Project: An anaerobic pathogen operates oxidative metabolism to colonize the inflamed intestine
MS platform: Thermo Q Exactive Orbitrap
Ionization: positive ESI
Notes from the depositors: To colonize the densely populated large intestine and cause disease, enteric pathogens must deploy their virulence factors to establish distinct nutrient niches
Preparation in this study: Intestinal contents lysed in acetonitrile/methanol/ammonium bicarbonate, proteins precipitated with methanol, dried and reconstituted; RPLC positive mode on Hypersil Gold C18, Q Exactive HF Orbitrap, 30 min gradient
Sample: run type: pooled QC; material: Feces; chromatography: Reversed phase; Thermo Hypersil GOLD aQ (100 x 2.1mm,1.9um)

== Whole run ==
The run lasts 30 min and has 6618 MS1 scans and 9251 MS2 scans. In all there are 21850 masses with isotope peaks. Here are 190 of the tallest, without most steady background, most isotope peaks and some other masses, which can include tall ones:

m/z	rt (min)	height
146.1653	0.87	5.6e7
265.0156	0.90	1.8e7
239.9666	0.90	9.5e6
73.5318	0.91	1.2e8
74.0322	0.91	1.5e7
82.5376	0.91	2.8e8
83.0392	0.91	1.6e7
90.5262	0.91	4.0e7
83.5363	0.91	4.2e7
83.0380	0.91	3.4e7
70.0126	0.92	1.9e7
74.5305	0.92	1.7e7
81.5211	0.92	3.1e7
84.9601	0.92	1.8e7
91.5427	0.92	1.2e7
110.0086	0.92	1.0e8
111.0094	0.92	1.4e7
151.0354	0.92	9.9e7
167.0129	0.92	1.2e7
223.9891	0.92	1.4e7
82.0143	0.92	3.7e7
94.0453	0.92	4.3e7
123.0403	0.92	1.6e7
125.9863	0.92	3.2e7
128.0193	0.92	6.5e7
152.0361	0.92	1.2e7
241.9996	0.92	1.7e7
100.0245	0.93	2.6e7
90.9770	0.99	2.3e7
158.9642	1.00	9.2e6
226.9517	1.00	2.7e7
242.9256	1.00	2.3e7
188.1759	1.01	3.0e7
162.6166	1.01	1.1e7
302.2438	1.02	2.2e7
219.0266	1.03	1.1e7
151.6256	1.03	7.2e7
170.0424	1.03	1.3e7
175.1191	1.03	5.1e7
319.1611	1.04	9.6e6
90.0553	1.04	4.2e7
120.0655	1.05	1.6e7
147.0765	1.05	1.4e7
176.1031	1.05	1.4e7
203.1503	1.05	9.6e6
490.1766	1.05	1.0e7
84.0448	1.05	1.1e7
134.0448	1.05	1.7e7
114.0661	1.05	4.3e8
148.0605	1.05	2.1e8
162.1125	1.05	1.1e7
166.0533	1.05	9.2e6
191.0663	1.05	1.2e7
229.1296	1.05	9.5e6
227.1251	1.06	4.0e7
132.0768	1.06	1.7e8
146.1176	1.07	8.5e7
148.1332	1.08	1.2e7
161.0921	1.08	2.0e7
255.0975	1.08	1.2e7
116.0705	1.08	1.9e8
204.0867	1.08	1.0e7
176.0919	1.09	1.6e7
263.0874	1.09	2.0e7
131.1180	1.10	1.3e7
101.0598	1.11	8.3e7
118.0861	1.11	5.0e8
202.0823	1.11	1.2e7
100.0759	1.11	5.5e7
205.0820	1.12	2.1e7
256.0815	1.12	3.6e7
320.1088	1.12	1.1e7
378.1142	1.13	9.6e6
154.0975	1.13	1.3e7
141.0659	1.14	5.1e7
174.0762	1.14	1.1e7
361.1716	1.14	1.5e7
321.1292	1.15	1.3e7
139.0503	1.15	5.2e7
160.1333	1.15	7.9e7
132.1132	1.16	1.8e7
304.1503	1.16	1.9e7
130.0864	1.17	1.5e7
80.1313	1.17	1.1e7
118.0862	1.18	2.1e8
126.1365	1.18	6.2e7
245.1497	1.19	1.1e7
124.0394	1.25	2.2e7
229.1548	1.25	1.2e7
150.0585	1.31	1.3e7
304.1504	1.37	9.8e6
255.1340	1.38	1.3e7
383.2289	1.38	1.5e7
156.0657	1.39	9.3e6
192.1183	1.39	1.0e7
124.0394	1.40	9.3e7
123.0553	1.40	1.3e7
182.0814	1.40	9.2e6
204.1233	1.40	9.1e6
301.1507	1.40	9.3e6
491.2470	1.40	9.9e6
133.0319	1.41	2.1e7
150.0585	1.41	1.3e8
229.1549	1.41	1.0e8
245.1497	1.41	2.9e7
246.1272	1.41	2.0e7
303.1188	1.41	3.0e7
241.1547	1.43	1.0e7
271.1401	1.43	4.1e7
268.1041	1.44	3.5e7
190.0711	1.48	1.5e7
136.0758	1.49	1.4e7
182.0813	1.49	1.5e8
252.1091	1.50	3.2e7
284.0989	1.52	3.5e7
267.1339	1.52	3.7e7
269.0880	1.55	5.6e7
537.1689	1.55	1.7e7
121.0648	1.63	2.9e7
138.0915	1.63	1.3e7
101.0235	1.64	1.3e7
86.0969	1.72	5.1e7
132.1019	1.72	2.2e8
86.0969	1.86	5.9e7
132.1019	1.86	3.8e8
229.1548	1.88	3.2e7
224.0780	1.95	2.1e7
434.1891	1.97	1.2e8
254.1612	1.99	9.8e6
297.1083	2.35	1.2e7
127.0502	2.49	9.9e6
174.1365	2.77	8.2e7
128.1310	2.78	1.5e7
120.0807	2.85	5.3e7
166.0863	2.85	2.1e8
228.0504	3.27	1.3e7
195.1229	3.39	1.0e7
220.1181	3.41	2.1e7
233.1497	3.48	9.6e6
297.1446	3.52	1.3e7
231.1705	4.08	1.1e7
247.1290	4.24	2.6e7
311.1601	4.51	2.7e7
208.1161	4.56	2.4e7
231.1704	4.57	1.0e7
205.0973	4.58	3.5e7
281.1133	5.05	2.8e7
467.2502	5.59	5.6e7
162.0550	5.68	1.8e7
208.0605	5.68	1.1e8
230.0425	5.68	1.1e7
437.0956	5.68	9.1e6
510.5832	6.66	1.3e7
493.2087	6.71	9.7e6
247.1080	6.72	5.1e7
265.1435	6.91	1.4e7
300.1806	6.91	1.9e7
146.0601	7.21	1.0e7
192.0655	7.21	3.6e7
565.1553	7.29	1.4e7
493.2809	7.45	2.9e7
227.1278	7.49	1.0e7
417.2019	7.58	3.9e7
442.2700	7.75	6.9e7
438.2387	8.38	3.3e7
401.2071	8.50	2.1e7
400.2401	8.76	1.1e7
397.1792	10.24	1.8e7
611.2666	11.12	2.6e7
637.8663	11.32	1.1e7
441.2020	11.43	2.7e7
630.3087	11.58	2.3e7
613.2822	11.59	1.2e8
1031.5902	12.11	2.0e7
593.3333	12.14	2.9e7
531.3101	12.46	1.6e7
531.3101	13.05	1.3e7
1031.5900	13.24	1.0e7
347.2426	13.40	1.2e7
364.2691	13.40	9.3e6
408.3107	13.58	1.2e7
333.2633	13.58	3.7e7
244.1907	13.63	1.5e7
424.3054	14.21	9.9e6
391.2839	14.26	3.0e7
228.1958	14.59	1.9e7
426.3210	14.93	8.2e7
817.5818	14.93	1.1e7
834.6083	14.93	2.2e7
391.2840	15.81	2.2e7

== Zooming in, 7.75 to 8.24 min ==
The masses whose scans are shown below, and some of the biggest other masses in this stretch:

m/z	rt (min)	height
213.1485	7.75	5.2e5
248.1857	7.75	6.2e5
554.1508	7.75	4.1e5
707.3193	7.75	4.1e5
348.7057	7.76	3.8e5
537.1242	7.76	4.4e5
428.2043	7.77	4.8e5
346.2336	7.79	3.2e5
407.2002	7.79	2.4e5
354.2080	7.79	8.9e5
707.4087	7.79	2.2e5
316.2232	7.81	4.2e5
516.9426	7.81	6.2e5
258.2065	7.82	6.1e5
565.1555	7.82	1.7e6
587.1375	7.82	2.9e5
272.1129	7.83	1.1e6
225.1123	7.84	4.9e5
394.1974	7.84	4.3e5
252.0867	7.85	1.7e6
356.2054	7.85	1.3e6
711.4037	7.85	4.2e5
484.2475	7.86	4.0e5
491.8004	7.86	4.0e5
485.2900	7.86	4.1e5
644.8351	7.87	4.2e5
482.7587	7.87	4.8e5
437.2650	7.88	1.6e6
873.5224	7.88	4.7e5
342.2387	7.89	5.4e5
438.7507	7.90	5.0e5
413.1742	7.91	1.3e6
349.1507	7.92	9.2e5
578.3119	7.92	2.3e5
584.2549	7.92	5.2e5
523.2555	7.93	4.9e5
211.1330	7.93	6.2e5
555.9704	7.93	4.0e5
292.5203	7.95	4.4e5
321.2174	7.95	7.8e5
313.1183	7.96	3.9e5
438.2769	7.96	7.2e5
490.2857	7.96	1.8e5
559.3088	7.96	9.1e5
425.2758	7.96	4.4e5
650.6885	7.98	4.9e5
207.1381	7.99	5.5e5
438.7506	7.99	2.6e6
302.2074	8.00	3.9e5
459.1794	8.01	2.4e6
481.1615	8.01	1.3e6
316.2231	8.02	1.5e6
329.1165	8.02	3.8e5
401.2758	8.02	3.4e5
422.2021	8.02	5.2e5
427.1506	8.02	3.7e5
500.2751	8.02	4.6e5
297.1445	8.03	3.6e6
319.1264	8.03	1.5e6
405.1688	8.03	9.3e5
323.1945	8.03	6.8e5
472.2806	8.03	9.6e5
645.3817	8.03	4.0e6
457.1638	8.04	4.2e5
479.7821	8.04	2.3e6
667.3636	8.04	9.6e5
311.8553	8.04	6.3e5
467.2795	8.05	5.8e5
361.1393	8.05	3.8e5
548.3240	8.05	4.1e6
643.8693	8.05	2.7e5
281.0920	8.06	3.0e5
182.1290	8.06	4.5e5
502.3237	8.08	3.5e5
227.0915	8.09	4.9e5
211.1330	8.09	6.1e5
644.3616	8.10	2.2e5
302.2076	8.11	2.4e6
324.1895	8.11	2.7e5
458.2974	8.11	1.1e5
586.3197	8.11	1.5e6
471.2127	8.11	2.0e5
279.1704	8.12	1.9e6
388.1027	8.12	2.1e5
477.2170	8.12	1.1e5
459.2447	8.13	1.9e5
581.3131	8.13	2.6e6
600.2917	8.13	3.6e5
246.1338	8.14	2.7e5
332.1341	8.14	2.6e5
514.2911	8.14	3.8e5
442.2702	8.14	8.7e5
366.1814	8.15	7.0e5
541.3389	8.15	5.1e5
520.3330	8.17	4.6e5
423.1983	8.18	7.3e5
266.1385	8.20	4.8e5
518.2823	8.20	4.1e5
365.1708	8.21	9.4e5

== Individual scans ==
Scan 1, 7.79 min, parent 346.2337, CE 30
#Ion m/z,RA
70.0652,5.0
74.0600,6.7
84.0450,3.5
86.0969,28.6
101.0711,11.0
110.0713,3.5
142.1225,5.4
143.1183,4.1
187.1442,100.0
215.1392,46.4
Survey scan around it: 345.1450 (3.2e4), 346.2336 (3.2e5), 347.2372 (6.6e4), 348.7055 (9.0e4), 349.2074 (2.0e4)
C16H32N3O5+; most likely C16H31N3O5 as [M+H]+. No structure assigned. (p = 0.98). Class: Polypeptides.
Possible structures for C16H31N3O5 [M+H]+ (probability): Thr-Ile-Ile, CCC(C)C(NC(=O)C(NC(=O)C(N)C(C)O)C(C)CC)C(=O)O: 13%; Thr-Ile-Leu, CCC(C)C(NC(=O)C(N)C(C)O)C(=O)NC(CC(C)C)C(=O)O: 7%; Thr-Leu-Ile, CCC(C)C(NC(=O)C(CC(C)C)NC(=O)C(N)C(C)O)C(=O)O: 5%; not listed: 75%
Peak assignments: m/z 70.0652 C4H8N+; m/z 74.0600 C3H8NO+; m/z 86.0969 C5H12N+; m/z 101.0711 C4H9N2O+; m/z 142.1225 C8H16NO+; m/z 143.1183 C7H15N2O+; m/z 187.1442 C9H19N2O2+ loss of C7H13NO3; m/z 215.1392 C10H19N2O3+ loss of C6H13NO2

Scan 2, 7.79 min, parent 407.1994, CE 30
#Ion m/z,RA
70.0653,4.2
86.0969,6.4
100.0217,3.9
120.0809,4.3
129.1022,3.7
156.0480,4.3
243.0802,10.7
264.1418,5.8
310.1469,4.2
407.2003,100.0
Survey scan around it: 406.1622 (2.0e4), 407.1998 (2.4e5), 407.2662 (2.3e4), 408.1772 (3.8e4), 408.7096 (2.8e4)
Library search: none. Tentative formulas, best first: C21H31N2O4S+ 0.29. Small ions: 129.1022 C6H13N2O+, 120.0809 C8H10N+, 86.0969 C5H12N+, 70.0653 C4H8N+. Commonly read as 120.0809 (phenylalanine immonium), 86.0969 (leucine or isoleucine immonium), 70.0653 (proline immonium), though other structures fit.

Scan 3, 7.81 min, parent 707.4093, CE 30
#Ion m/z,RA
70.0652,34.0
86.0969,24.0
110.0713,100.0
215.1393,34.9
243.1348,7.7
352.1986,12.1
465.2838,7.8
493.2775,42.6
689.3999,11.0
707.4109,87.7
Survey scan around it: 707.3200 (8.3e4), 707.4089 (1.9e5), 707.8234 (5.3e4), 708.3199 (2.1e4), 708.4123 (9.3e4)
Ion formula probably C33H55N8O9+. (p = 0.51).
Peak assignments: m/z 70.0652 C4H8N+; m/z 86.0969 C5H12N+; m/z 110.0713 C5H8N3+; m/z 215.1393 C10H19N2O3+; m/z 352.1986 C16H26N5O4+; m/z 493.2775 C23H37N6O6+; m/z 689.3999 C33H53N8O8+ loss of H2O; m/z 707.4109 C33H55N8O9+ precursor

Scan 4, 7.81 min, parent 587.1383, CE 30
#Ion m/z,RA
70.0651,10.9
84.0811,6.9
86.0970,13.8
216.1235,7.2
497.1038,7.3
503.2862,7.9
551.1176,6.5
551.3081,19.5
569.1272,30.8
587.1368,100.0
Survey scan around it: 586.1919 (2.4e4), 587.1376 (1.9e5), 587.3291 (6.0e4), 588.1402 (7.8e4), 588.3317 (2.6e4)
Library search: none. No formula scored well. Neutral losses: H2O to 569.1272, 2 H2O to 551.1176. Small ions: 86.0970 C5H12N+, 84.0811 C5H10N+, 70.0651 C4H8N+. Commonly read as 86.0970 (leucine or isoleucine immonium), 84.0811 (lysine or pipecolate immonium), 70.0651 (proline immonium), though other structures fit.

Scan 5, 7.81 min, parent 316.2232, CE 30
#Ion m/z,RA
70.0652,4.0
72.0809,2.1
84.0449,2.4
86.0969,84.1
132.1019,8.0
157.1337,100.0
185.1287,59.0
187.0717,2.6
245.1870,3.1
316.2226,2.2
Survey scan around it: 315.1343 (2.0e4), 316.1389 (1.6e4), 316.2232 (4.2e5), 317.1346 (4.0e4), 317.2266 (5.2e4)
C15H30N3O4+; most likely C15H29N3O4 as [M+H]+. No structure assigned. (p = 0.99).
Possible structures for C15H29N3O4 [M+H]+ (probability): Ala-Ile-Ile, CCC(C)C(NC(=O)C(NC(=O)C(C)N)C(C)CC)C(=O)O: 8%; Ala-Ile-Leu, CCC(C)C(NC(=O)C(C)N)C(=O)NC(CC(C)C)C(=O)O: 6%; Ala-Leu-Ile, CCC(C)C(NC(=O)C(CC(C)C)NC(=O)C(C)N)C(=O)O: 5%; Ala-Leu-Leu, CC(C)CC(NC(=O)C(CC(C)C)NC(=O)C(C)N)C(=O)O: 3%; not listed: 78%
Peak assignments: m/z 70.0652 C4H8N+; m/z 86.0969 C5H12N+; m/z 132.1019 C6H14NO2+ loss of C9H16N2O2; m/z 157.1337 C8H17N2O+ loss of C7H13NO3; m/z 185.1287 C9H17N2O2+ loss of C6H13NO2; m/z 316.2226 C15H30N3O4+ precursor

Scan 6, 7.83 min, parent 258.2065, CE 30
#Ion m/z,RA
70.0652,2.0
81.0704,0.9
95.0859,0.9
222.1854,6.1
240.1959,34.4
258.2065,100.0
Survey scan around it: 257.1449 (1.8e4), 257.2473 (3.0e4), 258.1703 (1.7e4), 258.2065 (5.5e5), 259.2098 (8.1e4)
C14H28NO3+; most likely C14H27NO3 as [M+H]+. No structure assigned. (p = 0.95).
Possible structures for C14H27NO3 [M+H]+ (probability): CC1NC(CCCCCCCC(=O)O)CCC1O: 21%; not listed: 79%
Peak assignments: m/z 70.0652 C4H8N+ loss of C10H20O3; m/z 222.1854 C14H24NO+ loss of 2 H2O; m/z 240.1959 C14H26NO2+ loss of H2O; m/z 258.2065 C14H28NO3+ precursor

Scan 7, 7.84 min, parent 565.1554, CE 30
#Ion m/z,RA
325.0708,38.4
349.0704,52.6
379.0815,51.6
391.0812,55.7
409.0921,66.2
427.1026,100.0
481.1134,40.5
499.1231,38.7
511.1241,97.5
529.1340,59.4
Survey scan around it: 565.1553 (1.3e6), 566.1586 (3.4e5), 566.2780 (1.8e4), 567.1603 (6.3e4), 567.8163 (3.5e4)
[M+H]+ of Isoschaftoside (C26H28O14); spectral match. O=c1cc(-c2ccc(O)cc2)oc2c(C3OC(CO)C(O)C(O)C3O)c(O)c(C3OCC(O)C(O)C3O)c(O)c12 Could also be Schaftoside (O=c1cc(-c2ccc(O)cc2)oc2c(C3OCC(O)C(O)C3O)c(O)c(C3OC(CO)C(O)C(O)C3O)c(O)c12).
Peak assignments: m/z 325.0708 C18H13O6+; m/z 427.1026 C22H19O9+ loss of C4H10O5; m/z 481.1134 C25H21O10+; m/z 499.1231 C25H23O11+; m/z 511.1241 C26H23O11+ loss of 3 H2O; m/z 529.1340 C26H25O12+ loss of 2 H2O

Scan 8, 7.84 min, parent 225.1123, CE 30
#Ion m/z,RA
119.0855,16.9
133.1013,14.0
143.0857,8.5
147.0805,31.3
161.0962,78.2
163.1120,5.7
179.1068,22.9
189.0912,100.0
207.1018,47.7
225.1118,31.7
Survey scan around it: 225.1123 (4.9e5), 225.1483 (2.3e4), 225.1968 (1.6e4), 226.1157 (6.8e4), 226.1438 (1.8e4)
The ion is C12H17O4+. (p = 1.00).
Peak assignments: m/z 119.0855 C9H11+ loss of C3H6O4; m/z 133.1013 C10H13+ loss of C2H4O4; m/z 143.0857 C11H11+; m/z 147.0805 C10H11O+ loss of C2H6O3; m/z 161.0962 C11H13O+ loss of CH2O2 + H2O; m/z 163.1120 C11H15O+ loss of CH2O3; m/z 179.1068 C11H15O2+ loss of CH2O2; m/z 189.0912 C12H13O2+ loss of 2 H2O; m/z 207.1018 C12H15O3+ loss of H2O; m/z 225.1118 C12H17O4+ precursor

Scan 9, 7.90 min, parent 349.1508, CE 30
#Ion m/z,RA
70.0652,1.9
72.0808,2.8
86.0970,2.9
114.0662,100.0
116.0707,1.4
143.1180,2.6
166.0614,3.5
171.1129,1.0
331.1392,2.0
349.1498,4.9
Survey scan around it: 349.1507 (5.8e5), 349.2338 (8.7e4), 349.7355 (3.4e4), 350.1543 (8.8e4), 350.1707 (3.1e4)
Best formula C16H20N4O5 as [M+H]+; not identified further.
Peak assignments: m/z 114.0662 C4H8N3O+; m/z 349.1498 C16H21N4O5+ precursor

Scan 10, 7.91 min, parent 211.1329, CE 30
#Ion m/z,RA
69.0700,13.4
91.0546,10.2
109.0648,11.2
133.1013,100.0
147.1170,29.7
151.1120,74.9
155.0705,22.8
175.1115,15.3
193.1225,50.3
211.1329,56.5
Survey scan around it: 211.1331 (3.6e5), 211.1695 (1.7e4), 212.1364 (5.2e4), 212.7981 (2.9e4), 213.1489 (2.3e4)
Level 2: Jasmonic acid | C12H18O3 | [M+H]+ | C1CC(CC(=O)O)C(CC=CCC)C1=O. Class: Lipids and lipid-like molecules / Fatty Acyls.
Peak assignments: m/z 69.0700 C5H9+ (*CC=CCC); m/z 91.0546 C7H7+ loss of C5H12O3; m/z 109.0648 C7H9O+ loss of C5H10O2; m/z 133.1013 C10H13+ loss of C2H6O3; m/z 147.1170 C11H15+ loss of CH2O2 + H2O; m/z 151.1120 C10H15O+ (*C1CCC(=O)C1CC=CCC); m/z 155.0705 C8H11O3+ (*CC1C(=O)CCC1CC(=O)O); m/z 175.1115 C12H15O+ loss of 2 H2O; m/z 193.1225 C12H17O2+ loss of H2O; m/z 211.1329 C12H19O3+ precursor

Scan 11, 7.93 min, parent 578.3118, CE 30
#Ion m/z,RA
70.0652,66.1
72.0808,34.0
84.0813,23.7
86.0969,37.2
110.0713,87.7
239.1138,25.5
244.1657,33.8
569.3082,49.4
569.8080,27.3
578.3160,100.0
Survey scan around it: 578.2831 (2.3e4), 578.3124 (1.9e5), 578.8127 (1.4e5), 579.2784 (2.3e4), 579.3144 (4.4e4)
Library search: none. No formula scored well. Small ions: 110.0713 C5H8N3+, 86.0969 C5H12N+, 84.0813 C5H10N+, 72.0808 C4H10N+, 70.0652 C4H8N+. Commonly read as 110.0713 (histidine immonium), 86.0969 (leucine or isoleucine immonium), 84.0813 (lysine or pipecolate immonium), though other structures fit.

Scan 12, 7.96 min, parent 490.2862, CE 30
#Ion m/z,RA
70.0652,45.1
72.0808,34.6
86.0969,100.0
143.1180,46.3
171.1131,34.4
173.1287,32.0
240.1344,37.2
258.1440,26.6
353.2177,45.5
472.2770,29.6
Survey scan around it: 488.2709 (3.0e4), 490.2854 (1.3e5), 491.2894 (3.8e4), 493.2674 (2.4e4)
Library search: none. No formula scored well. Neutral losses: H2O to 472.2770. Small ions: 173.1287 C8H17N2O2+, 171.1131 C8H15N2O2+, 143.1180 C7H15N2O+, 86.0969 C5H12N+, 72.0808 C4H10N+, 70.0652 C4H8N+. Commonly read as 86.0969 (leucine or isoleucine immonium), 70.0652 (proline immonium), though other structures fit.

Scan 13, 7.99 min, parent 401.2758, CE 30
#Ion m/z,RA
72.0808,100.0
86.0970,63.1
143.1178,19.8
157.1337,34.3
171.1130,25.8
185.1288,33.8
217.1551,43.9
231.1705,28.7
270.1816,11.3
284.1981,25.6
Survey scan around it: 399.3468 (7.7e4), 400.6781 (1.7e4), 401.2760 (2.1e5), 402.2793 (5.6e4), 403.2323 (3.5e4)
C19H37N4O5+; most likely C19H36N4O5 as [M+H]+. No structure assigned. (p = 0.96). Class: Polypeptides.
Possible structures for C19H36N4O5 [M+H]+ (probability): CCC(C)C(NC(=O)C(C)N)C(=O)NC(C(=O)NC(C(=O)O)C(C)C)C(C)C: 29%; CC(C)CC(NC(=O)C(C)N)C(=O)NC(C(=O)NC(C(=O)O)C(C)C)C(C)C (in silico): 3%; not listed: 68%
Peak assignments: m/z 72.0808 C4H10N+; m/z 86.0970 C5H12N+; m/z 143.1178 C7H15N2O+; m/z 157.1337 C8H17N2O+; m/z 171.1130 C8H15N2O2+; m/z 185.1288 C9H17N2O2+; m/z 217.1551 C10H21N2O3+ loss of C9H16N2O2; m/z 231.1705 C11H23N2O3+ loss of C8H14N2O2; m/z 270.1816 C13H24N3O3+ loss of C6H13NO2

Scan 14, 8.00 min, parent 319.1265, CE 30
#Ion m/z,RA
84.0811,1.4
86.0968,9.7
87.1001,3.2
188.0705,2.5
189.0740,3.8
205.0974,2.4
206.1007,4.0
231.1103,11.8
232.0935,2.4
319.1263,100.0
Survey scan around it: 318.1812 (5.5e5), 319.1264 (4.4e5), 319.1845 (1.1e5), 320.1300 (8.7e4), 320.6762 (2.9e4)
Ion formula probably C14H20N2NaO5+. (p = 0.59).
Peak assignments: m/z 84.0811 C5H10N+; m/z 86.0968 C5H12N+; m/z 188.0705 C11H10NO2+; m/z 189.0740 C6H14NaO5+ loss of C8H6N2; m/z 205.0974 C11H13N2O2+ loss of C3H7NaO3; m/z 231.1103 C11H16N2NaO2+ loss of C3H4O3; m/z 319.1263 C14H20N2NaO5+ precursor

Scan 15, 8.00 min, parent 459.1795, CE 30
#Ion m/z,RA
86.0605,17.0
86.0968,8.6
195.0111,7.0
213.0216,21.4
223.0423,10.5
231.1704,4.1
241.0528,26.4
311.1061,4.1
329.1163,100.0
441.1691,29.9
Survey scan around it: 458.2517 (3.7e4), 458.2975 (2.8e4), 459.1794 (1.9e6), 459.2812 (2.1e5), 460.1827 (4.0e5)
C20H31N2O8S+; most likely C20H30N2O8S as [M+H]+. No structure assigned. (p = 0.97).
Peak assignments: m/z 86.0605 C4H8NO+; m/z 86.0968 C5H12N+; m/z 195.0111 C9H7O3S+; m/z 213.0216 C9H9O4S+; m/z 223.0423 C11H11O3S+; m/z 231.1704 C11H23N2O3+; m/z 241.0528 C11H13O4S+; m/z 311.1061 C14H19N2O4S+ loss of C6H12O4; m/z 329.1163 C14H21N2O5S+ loss of C6H10O3; m/z 441.1691 C20H29N2O7S+ loss of H2O

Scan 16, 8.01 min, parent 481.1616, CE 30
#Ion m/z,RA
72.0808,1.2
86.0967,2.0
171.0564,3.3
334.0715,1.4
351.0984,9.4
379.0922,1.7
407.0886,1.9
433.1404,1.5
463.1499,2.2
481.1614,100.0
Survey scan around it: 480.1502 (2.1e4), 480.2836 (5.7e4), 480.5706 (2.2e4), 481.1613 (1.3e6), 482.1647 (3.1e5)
Elutes with scan 15, and the two masses fit one molecule, C20H30N2O8S, as [M+H]+ there and [M+Na]+ here. So this ion is probably C20H30N2NaO8S+.
Peak assignments: m/z 72.0808 C4H10N+; m/z 86.0967 C5H12N+; m/z 171.0564 C5H12N2NaOS+; m/z 334.0715 C14H17NNaO5S+ loss of C6H13NO3; m/z 351.0984 C14H20N2NaO5S+ loss of C6H10O3; m/z 407.0886 C16H20N2NaO7S+ loss of C4H10O; m/z 433.1404 C19H26N2NaO6S+ loss of CH4O2; m/z 463.1499 C20H28N2NaO7S+ loss of H2O; m/z 481.1614 C20H30N2NaO8S+ precursor

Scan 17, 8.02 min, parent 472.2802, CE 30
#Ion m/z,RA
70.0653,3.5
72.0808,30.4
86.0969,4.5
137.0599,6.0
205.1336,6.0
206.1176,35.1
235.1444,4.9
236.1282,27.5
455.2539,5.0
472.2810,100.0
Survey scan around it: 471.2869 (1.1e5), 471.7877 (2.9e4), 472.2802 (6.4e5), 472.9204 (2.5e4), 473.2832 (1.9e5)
The ion is C26H38N3O5+. (p = 0.97). Class: Phenols.
Peak assignments: m/z 70.0653 C4H8N+; m/z 72.0808 C4H10N+; m/z 86.0969 C5H12N+; m/z 137.0599 C8H9O2+; m/z 205.1336 C12H17N2O+; m/z 206.1176 C12H16NO2+; m/z 235.1444 C13H19N2O2+; m/z 236.1282 C13H18NO3+; m/z 455.2539 C26H35N2O5+ loss of NH3; m/z 472.2810 C26H38N3O5+ precursor

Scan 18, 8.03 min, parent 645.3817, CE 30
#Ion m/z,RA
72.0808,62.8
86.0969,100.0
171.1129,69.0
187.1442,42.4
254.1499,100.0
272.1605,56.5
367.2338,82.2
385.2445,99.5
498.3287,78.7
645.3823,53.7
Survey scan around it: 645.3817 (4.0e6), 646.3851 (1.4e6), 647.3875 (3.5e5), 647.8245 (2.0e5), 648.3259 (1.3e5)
C29H53N6O10+; most likely C29H52N6O10 as [M+H]+. No structure assigned. (p = 0.99).
Peak assignments: m/z 72.0808 C4H10N+; m/z 86.0969 C5H12N+; m/z 171.1129 C8H15N2O2+; m/z 187.1442 C9H19N2O2+; m/z 254.1499 C12H20N3O3+; m/z 272.1605 C12H22N3O4+; m/z 645.3823 C29H53N6O10+ precursor

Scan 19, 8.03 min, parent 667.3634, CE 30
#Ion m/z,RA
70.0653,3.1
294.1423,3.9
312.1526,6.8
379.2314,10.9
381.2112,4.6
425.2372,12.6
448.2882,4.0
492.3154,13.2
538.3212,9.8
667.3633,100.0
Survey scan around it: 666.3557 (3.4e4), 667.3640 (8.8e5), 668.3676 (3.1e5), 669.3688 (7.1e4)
Appears at about the same time as scan 18, and together they fit one molecule, C29H52N6O10, as [M+H]+ there and [M+Na]+ here. The ion is then C29H52N6NaO10+.
Peak assignments: m/z 70.0653 C4H8N+; m/z 294.1423 C12H21N3NaO4+; m/z 448.2882 C20H43NNaO8+; m/z 538.3212 C24H45N5NaO7+ loss of C5H7NO3; m/z 667.3633 C29H52N6NaO10+ precursor

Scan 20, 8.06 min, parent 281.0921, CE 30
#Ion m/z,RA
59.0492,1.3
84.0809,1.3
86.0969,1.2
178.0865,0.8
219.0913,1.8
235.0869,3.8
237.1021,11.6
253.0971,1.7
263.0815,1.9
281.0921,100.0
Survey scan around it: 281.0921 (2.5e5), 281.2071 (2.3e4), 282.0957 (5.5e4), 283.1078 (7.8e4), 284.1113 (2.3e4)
C16H13N2O3+; most likely C16H12N2O3 as [M+H]+. No structure assigned. (p = 0.90).
Peak assignments: m/z 219.0913 C15H11N2+ loss of CH2O3; m/z 235.0869 C15H11N2O+ loss of CH2O2; m/z 237.1021 C15H13N2O+ loss of CO2; m/z 253.0971 C15H13N2O2+ loss of CO; m/z 263.0815 C16H11N2O2+ loss of H2O; m/z 281.0921 C16H13N2O3+ precursor

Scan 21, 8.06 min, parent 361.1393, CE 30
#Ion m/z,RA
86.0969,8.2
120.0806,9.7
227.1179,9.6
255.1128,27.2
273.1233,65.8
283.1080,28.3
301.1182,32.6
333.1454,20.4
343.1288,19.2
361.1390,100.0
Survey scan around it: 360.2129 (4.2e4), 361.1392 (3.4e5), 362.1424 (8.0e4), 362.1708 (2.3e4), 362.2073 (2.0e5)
C18H21N2O6+; most likely C18H20N2O6 as [M+H]+. No structure assigned. (p = 0.95).
Possible structures for C18H20N2O6 [M+H]+ (probability): CC1=C(CCC(=O)O)C(=Cc2[nH]c(C=O)c(C)c2CCC(=O)O)NC1=O (in silico): 9%; Cc1c(-c2[nH]c(C=O)c(CCC(=O)O)c2C)[nH]c(C=O)c1CCC(=O)O (in silico): 3%; Cc1c(C=O)[nH]c(-c2[nH]c(C=O)c(C)c2CCC(=O)O)c1CCC(=O)O (in silico): 3%; not listed: 85%
Peak assignments: m/z 86.0969 C5H12N+; m/z 120.0806 C8H10N+; m/z 227.1179 C14H15N2O+ loss of C4H6O5; m/z 255.1128 C15H15N2O2+ loss of C3H6O4; m/z 273.1233 C15H17N2O3+ loss of C3H4O3; m/z 283.1080 C16H15N2O3+ loss of C2H6O3; m/z 301.1182 C16H17N2O4+ loss of C2H4O2; m/z 333.1454 C17H21N2O5+ loss of CO; m/z 343.1288 C18H19N2O5+ loss of H2O; m/z 361.1390 C18H21N2O6+ precursor

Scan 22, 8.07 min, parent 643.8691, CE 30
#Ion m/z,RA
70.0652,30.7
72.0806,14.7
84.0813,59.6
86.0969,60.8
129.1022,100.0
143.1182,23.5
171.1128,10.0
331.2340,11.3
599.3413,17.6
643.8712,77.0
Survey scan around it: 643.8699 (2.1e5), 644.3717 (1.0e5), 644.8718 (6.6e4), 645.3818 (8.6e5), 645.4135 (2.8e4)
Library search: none. No formula scored well. Small ions: 171.1128 C8H15N2O2+, 143.1182 C7H15N2O+, 129.1022 C6H13N2O+, 86.0969 C5H12N+, 84.0813 C5H10N+, 72.0806 C4H10N+, 70.0652 C4H8N+. Commonly read as 86.0969 (leucine or isoleucine immonium), 84.0813 (lysine or pipecolate immonium), 70.0652 (proline immonium), though other structures fit.

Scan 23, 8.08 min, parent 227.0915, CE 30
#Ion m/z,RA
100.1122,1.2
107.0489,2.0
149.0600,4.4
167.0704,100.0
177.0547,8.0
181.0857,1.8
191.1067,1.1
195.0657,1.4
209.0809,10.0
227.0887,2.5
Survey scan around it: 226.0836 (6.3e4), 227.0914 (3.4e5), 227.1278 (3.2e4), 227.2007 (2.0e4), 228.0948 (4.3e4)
C11H15O5+; most likely C11H14O5 as [M+H]+. No structure assigned. (p = 0.96).
Peak assignments: m/z 149.0600 C9H9O2+ loss of C2H6O3; m/z 167.0704 C9H11O3+ loss of C2H4O2; m/z 177.0547 C10H9O3+; m/z 209.0809 C11H13O4+ loss of H2O

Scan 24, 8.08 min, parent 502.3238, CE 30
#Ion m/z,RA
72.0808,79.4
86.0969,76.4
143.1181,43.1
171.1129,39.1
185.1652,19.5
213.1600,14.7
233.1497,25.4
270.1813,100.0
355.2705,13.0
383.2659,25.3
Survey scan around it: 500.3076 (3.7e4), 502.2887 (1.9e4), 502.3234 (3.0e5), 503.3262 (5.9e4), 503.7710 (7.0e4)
C23H44N5O7+; most likely C23H43N5O7 as [M+H]+. No structure assigned. (p = 0.98). Class: Carboxylic acids and derivatives.
Peak assignments: m/z 72.0808 C4H10N+; m/z 86.0969 C5H12N+; m/z 143.1181 C7H15N2O+; m/z 171.1129 C8H15N2O2+; m/z 185.1652 C10H21N2O+; m/z 213.1600 C11H21N2O2+; m/z 233.1497 C10H21N2O4+; m/z 270.1813 C13H24N3O3+; m/z 355.2705 C18H35N4O3+ loss of C5H9NO4; m/z 383.2659 C19H35N4O4+ loss of C4H9NO3

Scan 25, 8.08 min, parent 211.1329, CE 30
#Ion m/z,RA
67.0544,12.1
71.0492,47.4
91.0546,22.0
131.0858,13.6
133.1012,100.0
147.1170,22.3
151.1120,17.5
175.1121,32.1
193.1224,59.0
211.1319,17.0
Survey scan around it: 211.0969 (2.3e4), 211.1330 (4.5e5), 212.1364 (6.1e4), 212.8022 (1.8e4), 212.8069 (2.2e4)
The ion is C12H19O3+. (p = 1.00).
Peak assignments: m/z 67.0544 C5H7+ loss of C7H12O3; m/z 71.0492 C4H7O+ loss of C8H12O2; m/z 91.0546 C7H7+ loss of C5H12O3; m/z 131.0858 C10H11+; m/z 133.1012 C10H13+ loss of C2H6O3; m/z 147.1170 C11H15+ loss of CH2O2 + H2O; m/z 151.1120 C10H15O+ loss of C2H4O2; m/z 175.1121 C12H15O+ loss of 2 H2O; m/z 193.1224 C12H17O2+ loss of H2O; m/z 211.1319 C12H19O3+ precursor

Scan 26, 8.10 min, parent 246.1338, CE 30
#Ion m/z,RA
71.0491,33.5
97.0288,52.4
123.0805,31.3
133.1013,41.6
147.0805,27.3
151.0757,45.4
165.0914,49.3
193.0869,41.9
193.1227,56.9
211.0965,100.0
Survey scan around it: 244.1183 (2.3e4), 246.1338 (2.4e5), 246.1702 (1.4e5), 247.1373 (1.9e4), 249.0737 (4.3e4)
C11H20NO5+; most likely C11H16O5 as [M+NH4]+. No structure assigned. (p = 0.99).
Peak assignments: m/z 71.0491 C4H7O+ loss of C7H13NO4; m/z 97.0288 C5H5O2+ loss of C6H15NO3; m/z 123.0805 C8H11O+ loss of C3H9NO4; m/z 133.1013 C10H13+; m/z 147.0805 C10H11O+; m/z 151.0757 C9H11O2+; m/z 165.0914 C10H13O2+; m/z 193.0869 C11H13O3+ loss of 2 H2O + NH3; m/z 211.0965 C11H15O4+ loss of H2O + NH3

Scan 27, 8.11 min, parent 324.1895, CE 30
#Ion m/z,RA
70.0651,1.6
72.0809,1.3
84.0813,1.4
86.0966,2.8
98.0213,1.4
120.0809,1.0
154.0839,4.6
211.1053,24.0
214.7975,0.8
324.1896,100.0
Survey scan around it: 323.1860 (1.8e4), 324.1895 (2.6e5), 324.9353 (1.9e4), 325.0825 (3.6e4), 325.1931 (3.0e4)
C14H27N3NaO4+; most likely C14H27N3O4 as [M+Na]+. No structure assigned. (p = 0.97).
Peak assignments: m/z 70.0651 C4H8N+; m/z 72.0809 C4H10N+; m/z 84.0813 C5H10N+; m/z 86.0966 C5H12N+; m/z 98.0213 C2H5NNaO2+; m/z 120.0809 C8H10N+; m/z 154.0839 C6H13NNaO2+ loss of C8H14N2O2; m/z 211.1053 C8H16N2NaO3+ loss of C6H11NO; m/z 324.1896 C14H27N3NaO4+ precursor

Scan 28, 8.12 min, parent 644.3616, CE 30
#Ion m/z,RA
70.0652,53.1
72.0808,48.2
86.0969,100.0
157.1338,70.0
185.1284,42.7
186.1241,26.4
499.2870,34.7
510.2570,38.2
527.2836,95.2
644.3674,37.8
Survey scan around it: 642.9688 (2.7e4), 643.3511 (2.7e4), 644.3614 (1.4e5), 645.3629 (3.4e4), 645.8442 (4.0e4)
C28H50N7O10+; most likely C28H49N7O10 as [M+H]+. No structure assigned. (p = 0.99).
Peak assignments: m/z 70.0652 C4H8N+; m/z 72.0808 C4H10N+; m/z 86.0969 C5H12N+; m/z 157.1338 C8H17N2O+; m/z 185.1284 C9H17N2O2+; m/z 186.1241 C8H16N3O2+; m/z 499.2870 C22H39N6O7+ loss of C6H11NO3; m/z 510.2570 C23H36N5O8+ loss of C5H14N2O2; m/z 527.2836 C23H39N6O8+ loss of C5H11NO2; m/z 644.3674 C28H50N7O10+ precursor

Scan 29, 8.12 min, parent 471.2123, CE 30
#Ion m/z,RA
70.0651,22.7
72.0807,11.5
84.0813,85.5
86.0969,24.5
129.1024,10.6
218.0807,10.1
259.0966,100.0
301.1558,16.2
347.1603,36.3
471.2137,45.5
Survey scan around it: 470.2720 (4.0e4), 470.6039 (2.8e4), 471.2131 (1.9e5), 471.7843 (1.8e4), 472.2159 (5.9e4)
C25H31N2O7+ fits the precursor's mass; [M+H]+ of C25H30N2O7. Structure not assigned.
Peak assignments: m/z 70.0651 C4H8N+; m/z 72.0807 C4H10N+; m/z 84.0813 C5H10N+; m/z 86.0969 C5H12N+; m/z 129.1024 C6H13N2O+; m/z 218.0807 C12H12NO3+; m/z 259.0966 C15H15O4+; m/z 301.1558 C17H21N2O3+ loss of C8H10O4; m/z 347.1603 C18H23N2O5+ loss of C7H8O2; m/z 471.2137 C25H31N2O7+ precursor

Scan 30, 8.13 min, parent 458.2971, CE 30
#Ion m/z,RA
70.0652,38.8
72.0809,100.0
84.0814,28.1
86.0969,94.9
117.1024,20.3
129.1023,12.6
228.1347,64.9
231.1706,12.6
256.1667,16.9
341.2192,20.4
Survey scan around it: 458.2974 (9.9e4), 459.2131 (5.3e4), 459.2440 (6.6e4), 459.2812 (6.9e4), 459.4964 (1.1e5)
C21H40N5O6+; most likely C21H39N5O6 as [M+H]+. No structure assigned. (p = 0.93).
Peak assignments: m/z 70.0652 C4H8N+; m/z 72.0809 C4H10N+; m/z 84.0814 C5H10N+; m/z 86.0969 C5H12N+; m/z 117.1024 C5H13N2O+; m/z 129.1023 C6H13N2O+; m/z 228.1347 C10H18N3O3+; m/z 231.1706 C11H23N2O3+; m/z 341.2192 C16H29N4O4+ loss of C5H11NO2

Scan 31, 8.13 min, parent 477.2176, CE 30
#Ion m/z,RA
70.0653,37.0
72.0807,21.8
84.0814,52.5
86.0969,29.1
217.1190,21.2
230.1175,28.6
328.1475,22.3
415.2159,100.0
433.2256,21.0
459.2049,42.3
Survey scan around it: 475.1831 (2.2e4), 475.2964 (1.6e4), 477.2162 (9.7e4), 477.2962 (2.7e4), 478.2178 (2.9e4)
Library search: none. Tentative formulas, best first: C23H33N4O5S+ 0.08. Small ions: 86.0969 C5H12N+, 84.0814 C5H10N+, 72.0807 C4H10N+, 70.0653 C4H8N+. Commonly read as 86.0969 (leucine or isoleucine immonium), 84.0814 (lysine or pipecolate immonium), 70.0653 (proline immonium), though other structures fit.

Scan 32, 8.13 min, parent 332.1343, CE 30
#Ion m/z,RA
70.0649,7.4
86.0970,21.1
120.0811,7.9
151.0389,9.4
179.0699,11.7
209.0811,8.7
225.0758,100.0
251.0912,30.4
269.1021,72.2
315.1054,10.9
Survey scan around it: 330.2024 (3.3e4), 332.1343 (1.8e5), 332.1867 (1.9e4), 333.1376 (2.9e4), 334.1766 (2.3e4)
The ion is C14H22NO8+. (p = 0.96).
Peak assignments: m/z 151.0389 C8H7O3+ loss of C6H15NO5; m/z 179.0699 C10H11O3+ loss of C4H11NO5; m/z 209.0811 C11H13O4+ loss of C3H9NO4; m/z 225.0758 C11H13O5+ loss of C3H9NO3; m/z 251.0912 C13H15O5+; m/z 269.1021 C13H17O6+ loss of CH5NO2

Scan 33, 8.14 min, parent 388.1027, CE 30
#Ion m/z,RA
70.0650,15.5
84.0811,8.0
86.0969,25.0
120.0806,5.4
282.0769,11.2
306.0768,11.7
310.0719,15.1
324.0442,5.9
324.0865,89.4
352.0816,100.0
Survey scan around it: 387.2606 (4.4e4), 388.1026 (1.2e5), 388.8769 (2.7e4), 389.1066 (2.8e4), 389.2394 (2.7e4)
C19H18NO8+; most likely C19H17NO8 as [M+H]+. No structure assigned. (p = 0.86).
Peak assignments: m/z 70.0650 C4H8N+; m/z 84.0811 C5H10N+; m/z 120.0806 C8H10N+; m/z 282.0769 C16H12NO4+ loss of C3H6O4; m/z 306.0768 C18H12NO4+; m/z 310.0719 C17H12NO5+ loss of C2H6O3; m/z 324.0865 C18H14NO5+ loss of CH2O2 + H2O; m/z 352.0816 C19H14NO6+ loss of 2 H2O

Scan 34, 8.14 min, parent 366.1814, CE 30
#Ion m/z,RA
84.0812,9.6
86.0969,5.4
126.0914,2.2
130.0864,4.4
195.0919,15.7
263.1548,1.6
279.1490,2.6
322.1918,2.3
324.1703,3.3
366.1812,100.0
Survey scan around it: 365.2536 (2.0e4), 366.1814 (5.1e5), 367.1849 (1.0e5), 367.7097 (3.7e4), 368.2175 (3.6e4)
C21H24N3O3+; most likely C21H23N3O3 as [M+H]+. No structure assigned. (p = 0.99).
Peak assignments: m/z 84.0812 C5H10N+; m/z 86.0969 C5H12N+; m/z 126.0914 C7H12NO+; m/z 130.0864 C6H12NO2+; m/z 195.0919 C13H11N2+ loss of C8H13NO3; m/z 263.1548 C18H19N2+ loss of C3H5NO3; m/z 279.1490 C18H19N2O+ loss of C3H5NO2; m/z 322.1918 C20H24N3O+ loss of CO2; m/z 324.1703 C19H22N3O2+ loss of C2H2O; m/z 366.1812 C21H24N3O3+ precursor

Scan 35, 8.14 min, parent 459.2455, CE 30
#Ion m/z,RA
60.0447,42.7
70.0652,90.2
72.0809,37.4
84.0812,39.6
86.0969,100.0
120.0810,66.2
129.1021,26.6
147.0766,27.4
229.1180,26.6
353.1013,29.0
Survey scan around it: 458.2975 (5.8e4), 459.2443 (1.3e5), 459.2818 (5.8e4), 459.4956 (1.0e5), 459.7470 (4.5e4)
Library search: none. No formula scored well. Small ions: 147.0766 C5H11N2O3+, 129.1021 C6H13N2O+, 120.0810 C8H10N+, 86.0969 C5H12N+, 84.0812 C5H10N+, 72.0809 C4H10N+, 70.0652 C4H8N+, 60.0447 C2H6NO+. Commonly read as 120.0810 (phenylalanine immonium), 86.0969 (leucine or isoleucine immonium), 84.0812 (lysine or pipecolate immonium), though other structures fit. The spectrum may be mixed.

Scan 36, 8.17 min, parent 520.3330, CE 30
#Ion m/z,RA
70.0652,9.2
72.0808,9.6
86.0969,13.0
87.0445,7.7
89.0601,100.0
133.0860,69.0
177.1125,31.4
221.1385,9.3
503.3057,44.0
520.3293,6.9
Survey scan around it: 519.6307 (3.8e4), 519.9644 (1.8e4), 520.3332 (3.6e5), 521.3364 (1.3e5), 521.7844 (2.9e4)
The ion is C22H50NO12+. (p = 0.98). Class: Organooxygen compounds.
Peak assignments: m/z 87.0445 C4H7O2+; m/z 89.0601 C4H9O2+; m/z 133.0860 C6H13O3+; m/z 177.1125 C8H17O4+; m/z 221.1385 C10H21O5+; m/z 503.3057 C22H47O12+ loss of NH3; m/z 520.3293 C22H50NO12+ precursor

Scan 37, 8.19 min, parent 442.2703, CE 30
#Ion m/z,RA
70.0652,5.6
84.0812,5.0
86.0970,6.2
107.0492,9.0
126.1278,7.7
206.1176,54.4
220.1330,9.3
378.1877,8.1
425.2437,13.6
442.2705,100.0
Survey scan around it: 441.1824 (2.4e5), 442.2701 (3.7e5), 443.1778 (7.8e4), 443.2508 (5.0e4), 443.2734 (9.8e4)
The ion is C25H36N3O4+. (p = 0.94). Class: Phenols.
Possible structures for C25H35N3O4 [M+H]+ (probability): NCCCCN(CCCNC(=O)CCc1ccc(O)cc1)C(=O)CCc1ccc(O)cc1 (in silico): 4%; NCCCN(CCCCNC(=O)CCc1ccc(O)cc1)C(=O)CCc1ccc(O)cc1 (in silico): 4%; O=C(CCc1ccc(O)cc1)NCCCCNCCCNC(=O)CCc1ccc(O)cc1 (in silico): 3%; not listed: 89%
Peak assignments: m/z 70.0652 C4H8N+; m/z 84.0812 C5H10N+; m/z 86.0970 C5H12N+; m/z 107.0492 C7H7O+; m/z 126.1278 C8H16N+; m/z 206.1176 C12H16NO2+; m/z 220.1330 C13H18NO2+; m/z 425.2437 C25H33N2O4+ loss of NH3; m/z 442.2705 C25H36N3O4+ precursor

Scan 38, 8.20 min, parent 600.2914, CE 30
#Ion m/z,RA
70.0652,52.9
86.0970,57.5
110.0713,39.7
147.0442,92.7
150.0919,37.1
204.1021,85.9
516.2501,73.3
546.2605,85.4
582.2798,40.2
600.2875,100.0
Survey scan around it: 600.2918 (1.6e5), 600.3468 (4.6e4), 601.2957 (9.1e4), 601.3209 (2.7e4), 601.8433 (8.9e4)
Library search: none. Tentative formulas, best first: C31H42N3O9+ 0.66. The first would be C31H41N3O9 as [M+H]+. Under C31H42N3O9+: assigned ions: 582.2798 C31H40N3O8+, 546.2605 C31H36N3O6+, 516.2501 C30H34N3O5+, 204.1021 C12H14NO2+, 150.0919 C9H12NO+, 147.0442 C9H7O2+, 110.0713 C5H8N3+, 86.0970 C5H12N+, 70.0652 C4H8N+. Neutral losses: H2O to 582.2798, 3 H2O to 546.2605.

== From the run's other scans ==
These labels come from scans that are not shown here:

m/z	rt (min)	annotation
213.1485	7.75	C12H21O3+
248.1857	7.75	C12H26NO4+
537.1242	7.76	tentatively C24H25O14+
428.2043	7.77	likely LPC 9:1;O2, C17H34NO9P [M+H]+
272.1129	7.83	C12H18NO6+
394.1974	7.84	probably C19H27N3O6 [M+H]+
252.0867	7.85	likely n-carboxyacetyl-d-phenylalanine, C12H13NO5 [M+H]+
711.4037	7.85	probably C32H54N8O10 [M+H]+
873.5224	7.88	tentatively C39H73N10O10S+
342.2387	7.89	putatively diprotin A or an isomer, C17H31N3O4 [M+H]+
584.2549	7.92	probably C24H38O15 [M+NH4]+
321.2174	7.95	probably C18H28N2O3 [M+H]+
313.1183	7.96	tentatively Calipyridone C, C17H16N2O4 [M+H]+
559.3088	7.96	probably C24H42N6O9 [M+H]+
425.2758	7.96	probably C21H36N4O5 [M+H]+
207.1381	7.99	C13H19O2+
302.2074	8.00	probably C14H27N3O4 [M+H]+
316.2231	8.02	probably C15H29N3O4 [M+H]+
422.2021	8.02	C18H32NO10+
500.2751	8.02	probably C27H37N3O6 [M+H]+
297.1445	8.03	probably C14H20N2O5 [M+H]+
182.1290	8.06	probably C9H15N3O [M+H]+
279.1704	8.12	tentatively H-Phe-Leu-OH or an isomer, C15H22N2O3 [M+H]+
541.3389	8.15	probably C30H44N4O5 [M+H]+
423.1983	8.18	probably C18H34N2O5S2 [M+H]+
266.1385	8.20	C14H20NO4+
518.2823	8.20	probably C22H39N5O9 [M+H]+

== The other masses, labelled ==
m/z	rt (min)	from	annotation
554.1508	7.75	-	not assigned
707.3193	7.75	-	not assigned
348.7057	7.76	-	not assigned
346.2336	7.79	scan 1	probably C16H31N3O5 [M+H]+
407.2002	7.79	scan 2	not assigned
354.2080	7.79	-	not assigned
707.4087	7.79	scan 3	tentatively C33H55N8O9+
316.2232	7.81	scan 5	probably C15H29N3O4 [M+H]+
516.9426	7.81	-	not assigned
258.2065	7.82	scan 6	probably C14H27NO3 [M+H]+
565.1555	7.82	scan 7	putatively Isoschaftoside or an isomer, C26H28O14 [M+H]+
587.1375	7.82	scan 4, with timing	probably [M+Na]+ of the molecule that gives 565.1555 (putatively Isoschaftoside or an isomer)
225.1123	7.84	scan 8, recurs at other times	C12H17O4+ (perhaps background, or a peak's tail)
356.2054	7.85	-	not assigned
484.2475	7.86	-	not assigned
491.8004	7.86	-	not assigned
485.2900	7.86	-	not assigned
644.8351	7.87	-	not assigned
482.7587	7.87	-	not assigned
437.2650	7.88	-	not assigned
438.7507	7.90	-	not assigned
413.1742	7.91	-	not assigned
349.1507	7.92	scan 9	probably C16H20N4O5 [M+H]+
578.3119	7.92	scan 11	not assigned
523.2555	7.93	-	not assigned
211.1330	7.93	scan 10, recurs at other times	putatively Jasmonic acid, C12H18O3 [M+H]+ (perhaps background, or a peak's tail)
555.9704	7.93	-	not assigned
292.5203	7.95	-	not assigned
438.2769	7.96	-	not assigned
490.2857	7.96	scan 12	not assigned
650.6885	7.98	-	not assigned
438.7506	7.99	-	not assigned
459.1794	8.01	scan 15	probably C20H30N2O8S [M+H]+
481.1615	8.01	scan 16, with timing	probably [M+Na]+ of the molecule that gives 459.1794 (C20H30N2O8S)
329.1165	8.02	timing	probably an in-source fragment of the molecule that gives 459.1794 (C20H30N2O8S)
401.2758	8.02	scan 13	probably C19H36N4O5 [M+H]+
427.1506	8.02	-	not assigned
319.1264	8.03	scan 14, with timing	probably [M+Na]+ of the molecule that gives 297.1445 (C14H20N2O5)
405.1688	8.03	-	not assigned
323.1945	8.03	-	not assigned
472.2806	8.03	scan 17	C26H38N3O5+
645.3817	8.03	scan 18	probably C29H52N6O10 [M+H]+
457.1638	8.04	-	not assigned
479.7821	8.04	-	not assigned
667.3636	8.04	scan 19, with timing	probably [M+Na]+ of the molecule that gives 645.3817 (C29H52N6O10)
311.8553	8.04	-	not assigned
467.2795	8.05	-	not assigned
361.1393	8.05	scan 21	probably C18H20N2O6 [M+H]+
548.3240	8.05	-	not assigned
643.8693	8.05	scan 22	not assigned
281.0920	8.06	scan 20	probably C16H12N2O3 [M+H]+
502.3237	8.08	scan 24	probably C23H43N5O7 [M+H]+
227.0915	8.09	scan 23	probably C11H14O5 [M+H]+
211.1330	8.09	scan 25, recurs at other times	C12H19O3+ (perhaps background, or a peak's tail)
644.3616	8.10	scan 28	probably C28H49N7O10 [M+H]+
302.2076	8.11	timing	probably [M+H]+ of the molecule that gives 324.1895 (C14H27N3O4)
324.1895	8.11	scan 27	probably C14H27N3O4 [M+Na]+
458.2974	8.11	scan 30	probably C21H39N5O6 [M+H]+
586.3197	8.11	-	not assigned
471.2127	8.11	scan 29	probably C25H30N2O7 [M+H]+
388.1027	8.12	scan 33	probably C19H17NO8 [M+H]+
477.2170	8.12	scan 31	not assigned
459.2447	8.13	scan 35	not assigned
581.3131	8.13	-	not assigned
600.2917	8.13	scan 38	not assigned
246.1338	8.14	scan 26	probably C11H16O5 [M+NH4]+
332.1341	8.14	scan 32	C14H22NO8+
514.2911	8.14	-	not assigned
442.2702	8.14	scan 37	C25H36N3O4+
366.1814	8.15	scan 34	probably C21H23N3O3 [M+H]+
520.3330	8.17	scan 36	C22H50NO12+
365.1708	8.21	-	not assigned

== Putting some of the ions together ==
- At 7.82 min, 2 masses probably come from one molecule, putatively Isoschaftoside or an isomer (C26H28O14): 565.1555 [M+H]+ and 587.1375 [M+Na]+.
- At 8.01 min, 3 masses probably come from one molecule, C20H30N2O8S: 459.1794 [M+H]+, 481.1615 [M+Na]+ and 329.1165 fragment.
- At 8.03 min, 2 masses probably come from one molecule, C14H20N2O5: 297.1445 [M+H]+ and 319.1264 [M+Na]+.
- At 8.03 min, 2 masses probably come from one molecule, C29H52N6O10: 645.3817 [M+H]+ and 667.3636 [M+Na]+.
- At 8.11 min, 2 masses probably come from one molecule, C14H27N3O4: 324.1895 [M+Na]+ and 302.2076 [M+H]+.